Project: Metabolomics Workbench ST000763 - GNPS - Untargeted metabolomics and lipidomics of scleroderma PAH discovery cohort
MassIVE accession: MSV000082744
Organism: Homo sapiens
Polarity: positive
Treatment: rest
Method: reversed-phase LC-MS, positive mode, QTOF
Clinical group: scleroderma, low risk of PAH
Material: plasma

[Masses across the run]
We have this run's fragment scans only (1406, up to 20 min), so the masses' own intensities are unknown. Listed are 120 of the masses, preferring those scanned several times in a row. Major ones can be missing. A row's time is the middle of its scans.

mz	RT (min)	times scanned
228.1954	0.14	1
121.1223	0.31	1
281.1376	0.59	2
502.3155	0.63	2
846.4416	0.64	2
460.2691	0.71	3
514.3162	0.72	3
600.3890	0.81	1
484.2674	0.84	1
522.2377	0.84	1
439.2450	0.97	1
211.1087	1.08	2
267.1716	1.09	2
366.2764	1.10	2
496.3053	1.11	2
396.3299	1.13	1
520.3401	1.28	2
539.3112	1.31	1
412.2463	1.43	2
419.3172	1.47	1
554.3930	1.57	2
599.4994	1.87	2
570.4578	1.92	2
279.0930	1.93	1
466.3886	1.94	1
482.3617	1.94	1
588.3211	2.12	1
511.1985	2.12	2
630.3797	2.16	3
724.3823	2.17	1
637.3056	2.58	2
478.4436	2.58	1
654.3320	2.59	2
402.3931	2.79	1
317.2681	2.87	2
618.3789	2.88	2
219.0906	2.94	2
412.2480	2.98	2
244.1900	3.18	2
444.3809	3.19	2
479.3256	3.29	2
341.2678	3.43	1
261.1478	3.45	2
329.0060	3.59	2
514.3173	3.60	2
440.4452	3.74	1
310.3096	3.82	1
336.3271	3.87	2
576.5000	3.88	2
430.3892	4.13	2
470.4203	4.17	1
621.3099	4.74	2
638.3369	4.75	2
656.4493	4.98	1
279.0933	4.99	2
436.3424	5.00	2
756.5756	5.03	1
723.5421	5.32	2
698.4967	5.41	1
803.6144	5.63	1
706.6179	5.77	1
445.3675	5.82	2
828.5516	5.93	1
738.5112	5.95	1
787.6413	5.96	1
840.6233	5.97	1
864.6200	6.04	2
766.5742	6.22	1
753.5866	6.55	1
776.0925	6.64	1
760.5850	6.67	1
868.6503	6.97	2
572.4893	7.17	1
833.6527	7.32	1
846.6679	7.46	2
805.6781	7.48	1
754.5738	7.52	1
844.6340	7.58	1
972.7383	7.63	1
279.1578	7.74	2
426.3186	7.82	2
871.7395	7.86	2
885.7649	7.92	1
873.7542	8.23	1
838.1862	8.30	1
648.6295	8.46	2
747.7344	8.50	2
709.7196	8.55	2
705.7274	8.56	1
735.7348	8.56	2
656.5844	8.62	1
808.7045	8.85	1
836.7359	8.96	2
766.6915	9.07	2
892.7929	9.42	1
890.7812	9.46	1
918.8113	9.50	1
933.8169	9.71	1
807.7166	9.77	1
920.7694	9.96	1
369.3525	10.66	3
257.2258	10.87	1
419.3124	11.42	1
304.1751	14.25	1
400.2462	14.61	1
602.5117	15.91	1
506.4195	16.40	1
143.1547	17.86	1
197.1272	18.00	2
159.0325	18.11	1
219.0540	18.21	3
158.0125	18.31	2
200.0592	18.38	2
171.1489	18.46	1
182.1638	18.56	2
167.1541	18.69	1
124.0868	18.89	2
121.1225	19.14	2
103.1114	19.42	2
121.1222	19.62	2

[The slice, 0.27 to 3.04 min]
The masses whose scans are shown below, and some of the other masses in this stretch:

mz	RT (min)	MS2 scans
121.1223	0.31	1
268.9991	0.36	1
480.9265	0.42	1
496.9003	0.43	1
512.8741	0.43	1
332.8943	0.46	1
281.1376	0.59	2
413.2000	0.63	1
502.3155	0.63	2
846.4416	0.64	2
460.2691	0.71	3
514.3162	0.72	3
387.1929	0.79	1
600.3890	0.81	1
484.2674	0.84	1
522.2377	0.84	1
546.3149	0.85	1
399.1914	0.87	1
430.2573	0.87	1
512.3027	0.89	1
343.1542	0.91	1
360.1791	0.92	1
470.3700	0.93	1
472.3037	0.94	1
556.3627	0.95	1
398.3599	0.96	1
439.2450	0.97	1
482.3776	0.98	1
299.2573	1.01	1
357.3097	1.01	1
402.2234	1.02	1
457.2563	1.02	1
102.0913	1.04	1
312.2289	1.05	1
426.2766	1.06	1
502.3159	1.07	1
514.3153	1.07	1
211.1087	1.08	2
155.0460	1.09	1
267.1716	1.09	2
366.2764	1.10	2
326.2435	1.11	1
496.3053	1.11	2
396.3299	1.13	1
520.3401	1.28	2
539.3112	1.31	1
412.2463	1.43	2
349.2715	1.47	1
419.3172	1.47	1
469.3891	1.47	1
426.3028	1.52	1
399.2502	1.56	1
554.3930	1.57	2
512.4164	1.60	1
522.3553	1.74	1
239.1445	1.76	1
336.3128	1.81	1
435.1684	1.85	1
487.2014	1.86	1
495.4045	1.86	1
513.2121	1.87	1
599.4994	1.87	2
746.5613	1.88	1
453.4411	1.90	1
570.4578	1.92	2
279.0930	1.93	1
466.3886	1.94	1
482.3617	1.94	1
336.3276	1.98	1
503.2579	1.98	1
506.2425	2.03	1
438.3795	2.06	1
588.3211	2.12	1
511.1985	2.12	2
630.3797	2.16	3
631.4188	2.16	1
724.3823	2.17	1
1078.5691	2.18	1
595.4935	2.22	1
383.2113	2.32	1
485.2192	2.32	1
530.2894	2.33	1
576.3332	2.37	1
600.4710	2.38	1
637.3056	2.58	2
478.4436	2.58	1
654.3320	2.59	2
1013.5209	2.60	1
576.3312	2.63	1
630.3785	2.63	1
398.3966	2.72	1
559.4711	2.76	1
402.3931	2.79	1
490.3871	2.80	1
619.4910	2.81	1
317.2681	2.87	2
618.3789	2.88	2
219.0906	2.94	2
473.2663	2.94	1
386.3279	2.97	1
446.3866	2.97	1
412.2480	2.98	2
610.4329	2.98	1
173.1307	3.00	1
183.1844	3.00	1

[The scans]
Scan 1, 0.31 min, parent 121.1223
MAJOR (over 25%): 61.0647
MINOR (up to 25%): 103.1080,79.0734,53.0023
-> Tentative composition C6H17O2+. Confidence 0.58.
Assigned peaks:
m/z 61.0647 C3H9O+

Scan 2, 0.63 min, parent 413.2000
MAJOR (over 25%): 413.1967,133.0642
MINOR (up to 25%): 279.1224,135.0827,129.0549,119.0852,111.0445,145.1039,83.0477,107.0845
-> By mass alone: 119.0852 C9H11+, 111.0445 C6H7O2+.

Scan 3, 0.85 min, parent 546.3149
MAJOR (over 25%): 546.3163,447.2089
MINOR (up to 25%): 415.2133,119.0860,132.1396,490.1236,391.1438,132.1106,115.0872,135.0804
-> By mass alone: 132.1396 C7H18NO+, 119.0860 C9H11+, 115.0872 C5H11N2O+.

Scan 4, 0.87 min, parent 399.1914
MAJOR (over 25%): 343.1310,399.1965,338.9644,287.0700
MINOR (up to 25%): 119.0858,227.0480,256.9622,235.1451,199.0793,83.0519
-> Precursor loses C4H8 to 343.1310. By mass alone: 119.0858 C9H11+.

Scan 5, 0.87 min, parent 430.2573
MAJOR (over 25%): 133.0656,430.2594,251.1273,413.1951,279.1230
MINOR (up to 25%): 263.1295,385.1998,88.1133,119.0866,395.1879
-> Precursor loses C2H7N to 385.1998. By mass alone: 119.0866 C9H11+.

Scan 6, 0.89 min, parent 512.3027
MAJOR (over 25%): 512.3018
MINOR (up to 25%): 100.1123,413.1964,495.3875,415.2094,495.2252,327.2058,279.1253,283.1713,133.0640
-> By mass alone: 100.1123 C6H14N+.

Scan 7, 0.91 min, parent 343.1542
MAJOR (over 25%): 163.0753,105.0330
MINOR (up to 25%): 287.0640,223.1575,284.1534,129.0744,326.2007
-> Tentatively Di(propylene glycol) dibenzoate, CC(COCC(C)OC(=O)c1ccccc1)OC(=O)c1ccccc1 (C20H22O5, [M+H]+). Confidence 0.68. Likely class: Benzene and substituted derivatives.
Structure candidates for C20H22O5 [M+H]+, most likely first:
0.68 Di(propylene glycol) dibenzoate, CC(COCC(C)OC(=O)c1ccccc1)OC(=O)c1ccccc1
0.09 2-(2-benzoyloxypropoxy)propyl benzoate, CC(COC(=O)c1ccccc1)OCC(C)OC(=O)c1ccccc1
0.08 3-(3-benzoyloxypropoxy)propyl benzoate, O=C(OCCCOCCCOC(=O)c1ccccc1)c1ccccc1
0.08 2-(1-benzoyloxypropan-2-yloxy)propyl benzoate, CC(COC(=O)c1ccccc1)OC(C)COC(=O)c1ccccc1
0.07 something else
Assigned peaks:
m/z 105.0330 C7H5O+
m/z 163.0753 C10H11O2+

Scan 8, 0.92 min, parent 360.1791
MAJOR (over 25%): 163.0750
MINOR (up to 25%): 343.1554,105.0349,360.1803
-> Tentatively Di(propylene glycol) dibenzoate, CC(COCC(C)OC(=O)c1ccccc1)OC(=O)c1ccccc1 or a related isomer (C20H22O5, [M+NH4]+). This scan alone may not settle the call. Confidence 0.58.
Structure candidates for C20H22O5 [M+NH4]+, most likely first:
0.23 Di(propylene glycol) dibenzoate, CC(COCC(C)OC(=O)c1ccccc1)OC(=O)c1ccccc1
0.08 2-(2-benzoyloxypropoxy)propyl benzoate, CC(COC(=O)c1ccccc1)OCC(C)OC(=O)c1ccccc1
0.07 2-(1-benzoyloxypropan-2-yloxy)propyl benzoate, CC(COC(=O)c1ccccc1)OC(C)COC(=O)c1ccccc1
0.06 3-(3-benzoyloxypropoxy)propyl benzoate, O=C(OCCCOCCCOC(=O)c1ccccc1)c1ccccc1
0.56 something else
Assigned peaks:
m/z 163.0750 C10H11O2+
m/z 343.1554 C20H23O5+
m/z 360.1803 precursor

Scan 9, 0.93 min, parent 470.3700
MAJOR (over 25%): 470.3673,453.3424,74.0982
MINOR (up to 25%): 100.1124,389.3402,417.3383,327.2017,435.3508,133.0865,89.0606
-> Tentative composition C23H52NO8+. Confidence 0.54.
Assigned peaks:
m/z 89.0606 C4H9O2+
m/z 133.0865 C6H13O3+
m/z 327.2017 C14H31O8+
m/z 453.3424 C23H49O8+
m/z 470.3673 precursor

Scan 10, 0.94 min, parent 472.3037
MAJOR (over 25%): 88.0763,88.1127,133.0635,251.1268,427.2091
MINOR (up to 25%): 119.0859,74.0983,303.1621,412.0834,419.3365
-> By mass alone: 119.0859 C9H11+, 88.1127 C5H14N+, 88.0763 C4H10NO+.

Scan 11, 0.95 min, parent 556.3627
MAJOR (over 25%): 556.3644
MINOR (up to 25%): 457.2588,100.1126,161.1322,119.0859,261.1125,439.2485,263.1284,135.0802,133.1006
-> Formula candidates: C33H50NO6+ 0.54; C26H55NO9P+ 0.42. Assuming C33H50NO6+: peaks explained: 457.2588 C27H37O6+, 439.2485 C27H35O5+, 263.1284 C15H19O4+, 261.1125 C15H17O4+, 161.1322 C12H17+, 135.0802 C9H11O+, 119.0859 C9H11+, 100.1126 C6H14N+.

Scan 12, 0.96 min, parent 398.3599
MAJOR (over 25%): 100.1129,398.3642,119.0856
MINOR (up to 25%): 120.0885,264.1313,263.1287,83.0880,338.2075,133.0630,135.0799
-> By mass alone: 119.0856 C9H11+, 100.1129 C6H14N+.

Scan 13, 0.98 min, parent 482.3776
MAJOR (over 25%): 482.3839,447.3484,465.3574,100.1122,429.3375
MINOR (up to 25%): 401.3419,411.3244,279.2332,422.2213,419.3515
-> By mass alone: 100.1122 C6H14N+.

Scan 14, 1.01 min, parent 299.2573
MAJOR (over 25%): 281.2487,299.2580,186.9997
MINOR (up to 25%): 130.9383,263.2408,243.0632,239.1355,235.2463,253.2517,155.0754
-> Formula candidates: C18H35O3+ 0.72.

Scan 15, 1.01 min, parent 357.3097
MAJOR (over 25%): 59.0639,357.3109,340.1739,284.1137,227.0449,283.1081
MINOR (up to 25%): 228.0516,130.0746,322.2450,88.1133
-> By mass alone: 88.1133 C5H14N+.

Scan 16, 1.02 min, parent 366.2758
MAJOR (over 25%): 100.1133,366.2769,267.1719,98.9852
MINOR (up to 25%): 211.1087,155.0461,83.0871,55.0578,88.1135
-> Tentative composition C18H41NO4P+. Confidence 0.69. Likely class: Organic phosphoric acids and derivatives.
Assigned peaks:
m/z 98.9852 H4O4P+
m/z 100.1133 C6H14N+
m/z 267.1719 C12H28O4P+
m/z 366.2769 precursor

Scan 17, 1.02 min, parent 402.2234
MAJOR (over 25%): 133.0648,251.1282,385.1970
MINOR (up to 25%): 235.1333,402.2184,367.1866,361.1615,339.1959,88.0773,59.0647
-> Precursor loses NH3 to 385.1970. Formula candidates: C18H32N3O7+ 0.83. Assuming C18H32N3O7+: assigned ions: 385.1970 C18H29N2O7+, 367.1866 C18H27N2O6+, 251.1282 C14H19O4+, 235.1333 C14H19O3+, 133.0648 C9H9O+.

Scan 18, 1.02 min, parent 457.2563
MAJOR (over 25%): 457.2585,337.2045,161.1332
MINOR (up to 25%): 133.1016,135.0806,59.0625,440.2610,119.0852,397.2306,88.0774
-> By mass alone: 161.1332 C12H17+, 133.1016 C10H13+, 119.0852 C9H11+.

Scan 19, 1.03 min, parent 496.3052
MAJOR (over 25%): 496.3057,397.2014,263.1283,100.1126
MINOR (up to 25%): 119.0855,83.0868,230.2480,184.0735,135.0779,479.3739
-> Formula candidates: C30H42NO5+ 0.54; C23H47NO8P+ 0.38. Assuming C30H42NO5+: fragments: 397.2014 C24H29O5+, 263.1283 C15H19O4+, 230.2480 C14H32NO+, 119.0855 C9H11+, 100.1126 C6H14N+.

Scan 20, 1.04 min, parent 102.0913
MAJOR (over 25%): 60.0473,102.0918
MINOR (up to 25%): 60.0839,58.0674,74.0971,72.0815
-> Tentative composition C5H12NO+.

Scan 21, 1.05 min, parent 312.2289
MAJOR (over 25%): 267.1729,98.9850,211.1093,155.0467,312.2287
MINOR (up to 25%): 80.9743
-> Ion C14H35NO4P+, likely [M+NH4]+ of C14H31O4P; structure open. Confidence 0.71.
Structure candidates for C14H31O4P [M+NH4]+, most likely first:
0.11 dibutyl hexyl phosphate, CCCCCCOP(=O)(OCCCC)OCCCC
0.04 butyl ethyl octyl phosphate, CCCCCCCCOP(=O)(OCC)OCCCC
0.85 something else
Assigned peaks:
m/z 98.9850 H4O4P+
m/z 155.0467 C4H12O4P+
m/z 211.1093 C8H20O4P+
m/z 267.1729 C12H28O4P+
m/z 312.2287 precursor

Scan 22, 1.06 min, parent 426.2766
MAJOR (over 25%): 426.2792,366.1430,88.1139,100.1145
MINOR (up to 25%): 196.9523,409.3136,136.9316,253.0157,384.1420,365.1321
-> Not annotated.

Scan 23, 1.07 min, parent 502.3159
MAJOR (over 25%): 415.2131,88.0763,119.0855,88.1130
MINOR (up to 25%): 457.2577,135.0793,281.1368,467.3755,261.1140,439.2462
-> Precursor loses C2H7N to 457.2577. By mass alone: 119.0855 C9H11+, 88.1130 C5H14N+, 88.0763 C4H10NO+.

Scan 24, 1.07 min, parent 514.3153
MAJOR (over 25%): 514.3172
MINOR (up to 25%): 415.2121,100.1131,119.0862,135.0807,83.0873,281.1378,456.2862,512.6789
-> By mass alone: 119.0862 C9H11+, 100.1131 C6H14N+. Formula candidates: C23H49NO9P+ 0.35; C30H44NO6+ 0.18.

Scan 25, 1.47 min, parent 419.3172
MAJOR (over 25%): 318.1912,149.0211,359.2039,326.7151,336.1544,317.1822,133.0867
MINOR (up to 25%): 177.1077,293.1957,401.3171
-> By mass alone: 133.0867 C6H13O3+. Commonly read as 133.0867 (polyethylene glycol unit), though other structures fit.

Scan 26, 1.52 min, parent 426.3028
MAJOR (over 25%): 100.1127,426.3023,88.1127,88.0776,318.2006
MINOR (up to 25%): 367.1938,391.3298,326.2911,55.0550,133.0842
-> By mass alone: 100.1127 C6H14N+, 88.1127 C5H14N+, 55.0550 C4H7+.

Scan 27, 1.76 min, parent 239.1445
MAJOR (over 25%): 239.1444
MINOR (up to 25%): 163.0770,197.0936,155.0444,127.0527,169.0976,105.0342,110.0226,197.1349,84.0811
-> Precursor loses C2H2O to 197.1349.

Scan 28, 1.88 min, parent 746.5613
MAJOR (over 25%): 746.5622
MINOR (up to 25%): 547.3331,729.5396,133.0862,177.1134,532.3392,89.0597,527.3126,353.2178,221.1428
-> Ion C37H80NO13+, likely [M+NH4]+ of C37H76O13; structure open. Confidence 0.77. Likely class: Organooxygen compounds.
Structure candidates for C37H76O13 [M+NH4]+, most likely first:
0.12 CCCCCCCCCCCCCOCCOCCOCCOCCOCCOCCOCCOCCOCCOCCOCCOCCO
0.05 CCCCCCCCCCCC(C)OCCOCCOCCOCCOCCOCCOCCOCCOCCOCCOCCOCCO (in silico)
0.83 something else
Assigned peaks:
m/z 89.0597 C4H9O2+
m/z 133.0862 C6H13O3+
m/z 177.1134 C8H17O4+
m/z 353.2178 C16H33O8+
m/z 547.3331 C24H51O13+
m/z 729.5396 C37H77O13+
m/z 746.5622 precursor

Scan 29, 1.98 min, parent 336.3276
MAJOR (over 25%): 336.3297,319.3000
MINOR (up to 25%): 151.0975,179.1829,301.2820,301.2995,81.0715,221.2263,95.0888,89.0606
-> By mass alone: 89.0606 C4H9O2+.

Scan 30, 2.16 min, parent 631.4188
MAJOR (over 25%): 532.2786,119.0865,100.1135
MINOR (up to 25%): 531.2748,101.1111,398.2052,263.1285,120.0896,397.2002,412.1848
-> By mass alone: 119.0865 C9H11+.

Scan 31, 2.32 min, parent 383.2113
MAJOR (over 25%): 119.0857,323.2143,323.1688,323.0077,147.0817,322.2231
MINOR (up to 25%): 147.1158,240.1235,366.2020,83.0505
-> By mass alone: 119.0857 C9H11+.

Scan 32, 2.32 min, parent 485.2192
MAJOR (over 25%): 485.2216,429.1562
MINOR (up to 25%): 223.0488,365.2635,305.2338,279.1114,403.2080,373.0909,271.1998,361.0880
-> Precursor loses C4H8 to 429.1562.

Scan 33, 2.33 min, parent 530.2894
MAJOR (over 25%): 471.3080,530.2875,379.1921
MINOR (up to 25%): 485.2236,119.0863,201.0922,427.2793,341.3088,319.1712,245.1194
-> By mass alone: 119.0863 C9H11+. Formula candidates: C25H44N3O7S+ 0.13.

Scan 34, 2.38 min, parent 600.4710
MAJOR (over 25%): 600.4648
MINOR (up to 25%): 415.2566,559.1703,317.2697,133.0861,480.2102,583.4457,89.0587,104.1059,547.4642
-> Precursor loses NH3 to 583.4457.

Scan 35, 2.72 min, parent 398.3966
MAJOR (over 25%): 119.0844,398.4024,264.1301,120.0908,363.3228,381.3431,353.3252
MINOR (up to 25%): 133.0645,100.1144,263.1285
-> Unassigned.

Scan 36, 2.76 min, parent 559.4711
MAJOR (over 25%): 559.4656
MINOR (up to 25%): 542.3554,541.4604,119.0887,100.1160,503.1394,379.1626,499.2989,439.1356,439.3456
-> Precursor loses H2O to 541.4604.

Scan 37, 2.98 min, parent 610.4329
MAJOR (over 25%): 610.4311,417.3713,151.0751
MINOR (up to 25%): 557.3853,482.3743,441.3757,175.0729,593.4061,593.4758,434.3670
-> No annotation.

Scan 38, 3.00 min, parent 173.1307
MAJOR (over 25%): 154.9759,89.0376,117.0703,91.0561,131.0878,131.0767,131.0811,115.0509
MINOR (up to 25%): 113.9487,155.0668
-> Unassigned.

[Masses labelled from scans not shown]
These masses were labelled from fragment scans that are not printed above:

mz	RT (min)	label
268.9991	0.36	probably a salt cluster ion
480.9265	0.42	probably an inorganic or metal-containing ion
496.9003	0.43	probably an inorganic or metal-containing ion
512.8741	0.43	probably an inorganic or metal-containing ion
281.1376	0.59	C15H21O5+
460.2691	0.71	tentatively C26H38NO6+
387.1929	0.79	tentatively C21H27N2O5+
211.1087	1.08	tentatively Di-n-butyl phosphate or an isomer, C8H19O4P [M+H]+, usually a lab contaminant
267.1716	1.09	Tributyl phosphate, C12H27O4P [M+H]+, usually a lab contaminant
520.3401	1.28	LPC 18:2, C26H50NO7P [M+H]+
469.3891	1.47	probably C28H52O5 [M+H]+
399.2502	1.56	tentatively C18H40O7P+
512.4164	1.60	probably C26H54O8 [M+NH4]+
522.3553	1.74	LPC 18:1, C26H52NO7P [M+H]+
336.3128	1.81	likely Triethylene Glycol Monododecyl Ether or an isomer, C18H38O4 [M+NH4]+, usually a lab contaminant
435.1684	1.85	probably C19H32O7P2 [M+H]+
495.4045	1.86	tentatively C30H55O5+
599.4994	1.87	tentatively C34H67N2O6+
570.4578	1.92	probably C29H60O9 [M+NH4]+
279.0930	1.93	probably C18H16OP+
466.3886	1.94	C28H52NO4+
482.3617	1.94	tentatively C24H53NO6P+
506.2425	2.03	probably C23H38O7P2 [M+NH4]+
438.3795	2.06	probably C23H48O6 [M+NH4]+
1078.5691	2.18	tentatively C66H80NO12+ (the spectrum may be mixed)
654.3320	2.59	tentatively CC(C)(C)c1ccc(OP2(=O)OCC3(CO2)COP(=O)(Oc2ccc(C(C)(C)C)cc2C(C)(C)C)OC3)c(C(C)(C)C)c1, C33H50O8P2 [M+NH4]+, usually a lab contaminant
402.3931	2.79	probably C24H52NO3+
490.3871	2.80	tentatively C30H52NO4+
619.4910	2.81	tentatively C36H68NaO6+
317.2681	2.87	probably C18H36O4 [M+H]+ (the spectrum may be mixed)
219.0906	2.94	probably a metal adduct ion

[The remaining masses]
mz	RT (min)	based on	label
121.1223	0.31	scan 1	tentatively C6H17O2+
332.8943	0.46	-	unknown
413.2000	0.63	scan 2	unknown
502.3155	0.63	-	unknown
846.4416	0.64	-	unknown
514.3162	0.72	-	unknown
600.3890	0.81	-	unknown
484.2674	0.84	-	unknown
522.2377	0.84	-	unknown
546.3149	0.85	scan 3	unknown
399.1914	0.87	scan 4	unknown
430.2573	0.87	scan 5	unknown
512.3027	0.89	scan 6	unknown
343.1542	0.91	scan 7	tentatively Di(propylene glycol) dibenzoate, C20H22O5 [M+H]+, usually a lab contaminant
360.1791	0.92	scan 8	tentatively Di(propylene glycol) dibenzoate or an isomer, C20H22O5 [M+NH4]+, usually a lab contaminant
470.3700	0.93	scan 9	tentatively C23H52NO8+
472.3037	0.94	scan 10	unknown
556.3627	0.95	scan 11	unknown
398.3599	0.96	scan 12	unknown
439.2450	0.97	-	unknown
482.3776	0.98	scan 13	unknown
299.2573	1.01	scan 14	unknown
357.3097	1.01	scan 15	unknown
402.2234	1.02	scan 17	unknown
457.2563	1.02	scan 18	unknown
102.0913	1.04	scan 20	tentatively C5H12NO+
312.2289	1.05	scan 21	probably C14H31O4P [M+NH4]+
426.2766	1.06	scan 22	unknown
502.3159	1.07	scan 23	unknown
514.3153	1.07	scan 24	unknown
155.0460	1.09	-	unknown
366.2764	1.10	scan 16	tentatively C18H41NO4P+
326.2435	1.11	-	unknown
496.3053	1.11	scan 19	unknown
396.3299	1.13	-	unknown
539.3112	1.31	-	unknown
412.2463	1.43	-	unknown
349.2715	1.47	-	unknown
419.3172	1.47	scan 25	unknown
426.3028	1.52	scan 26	unknown
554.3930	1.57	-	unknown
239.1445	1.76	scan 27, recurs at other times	unknown (perhaps background, or a peak's tail)
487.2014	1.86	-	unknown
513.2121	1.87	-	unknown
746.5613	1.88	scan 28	probably C37H76O13 [M+NH4]+
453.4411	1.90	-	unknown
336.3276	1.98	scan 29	unknown
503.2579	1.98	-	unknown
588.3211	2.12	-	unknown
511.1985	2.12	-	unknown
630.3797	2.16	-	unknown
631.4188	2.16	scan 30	unknown
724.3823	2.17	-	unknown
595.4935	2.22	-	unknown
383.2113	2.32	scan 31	unknown
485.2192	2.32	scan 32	unknown
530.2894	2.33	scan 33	unknown
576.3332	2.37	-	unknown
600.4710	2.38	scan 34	unknown
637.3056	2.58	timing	probably [M+H]+ of the molecule that gives 654.3320 (C33H50O8P2), usually a lab contaminant
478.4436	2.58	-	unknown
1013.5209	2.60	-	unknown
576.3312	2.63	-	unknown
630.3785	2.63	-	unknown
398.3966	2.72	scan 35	unknown
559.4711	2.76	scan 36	unknown
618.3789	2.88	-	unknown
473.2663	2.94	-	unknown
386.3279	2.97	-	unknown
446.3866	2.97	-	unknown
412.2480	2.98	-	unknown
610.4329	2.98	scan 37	unknown
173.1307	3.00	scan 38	unknown
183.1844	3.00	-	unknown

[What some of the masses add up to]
- At 2.59 min, 2 masses probably come from one molecule, tentatively CC(C)(C)c1ccc(OP2(=O)OCC3(CO2)COP(=O)(Oc2ccc(C(C)(C)C)cc2C(C)(C)C)OC3)c(C(C)(C)C)c1 (C33H50O8P2), usually a lab contaminant: 654.3320 [M+NH4]+ and 637.3056 [M+H]+.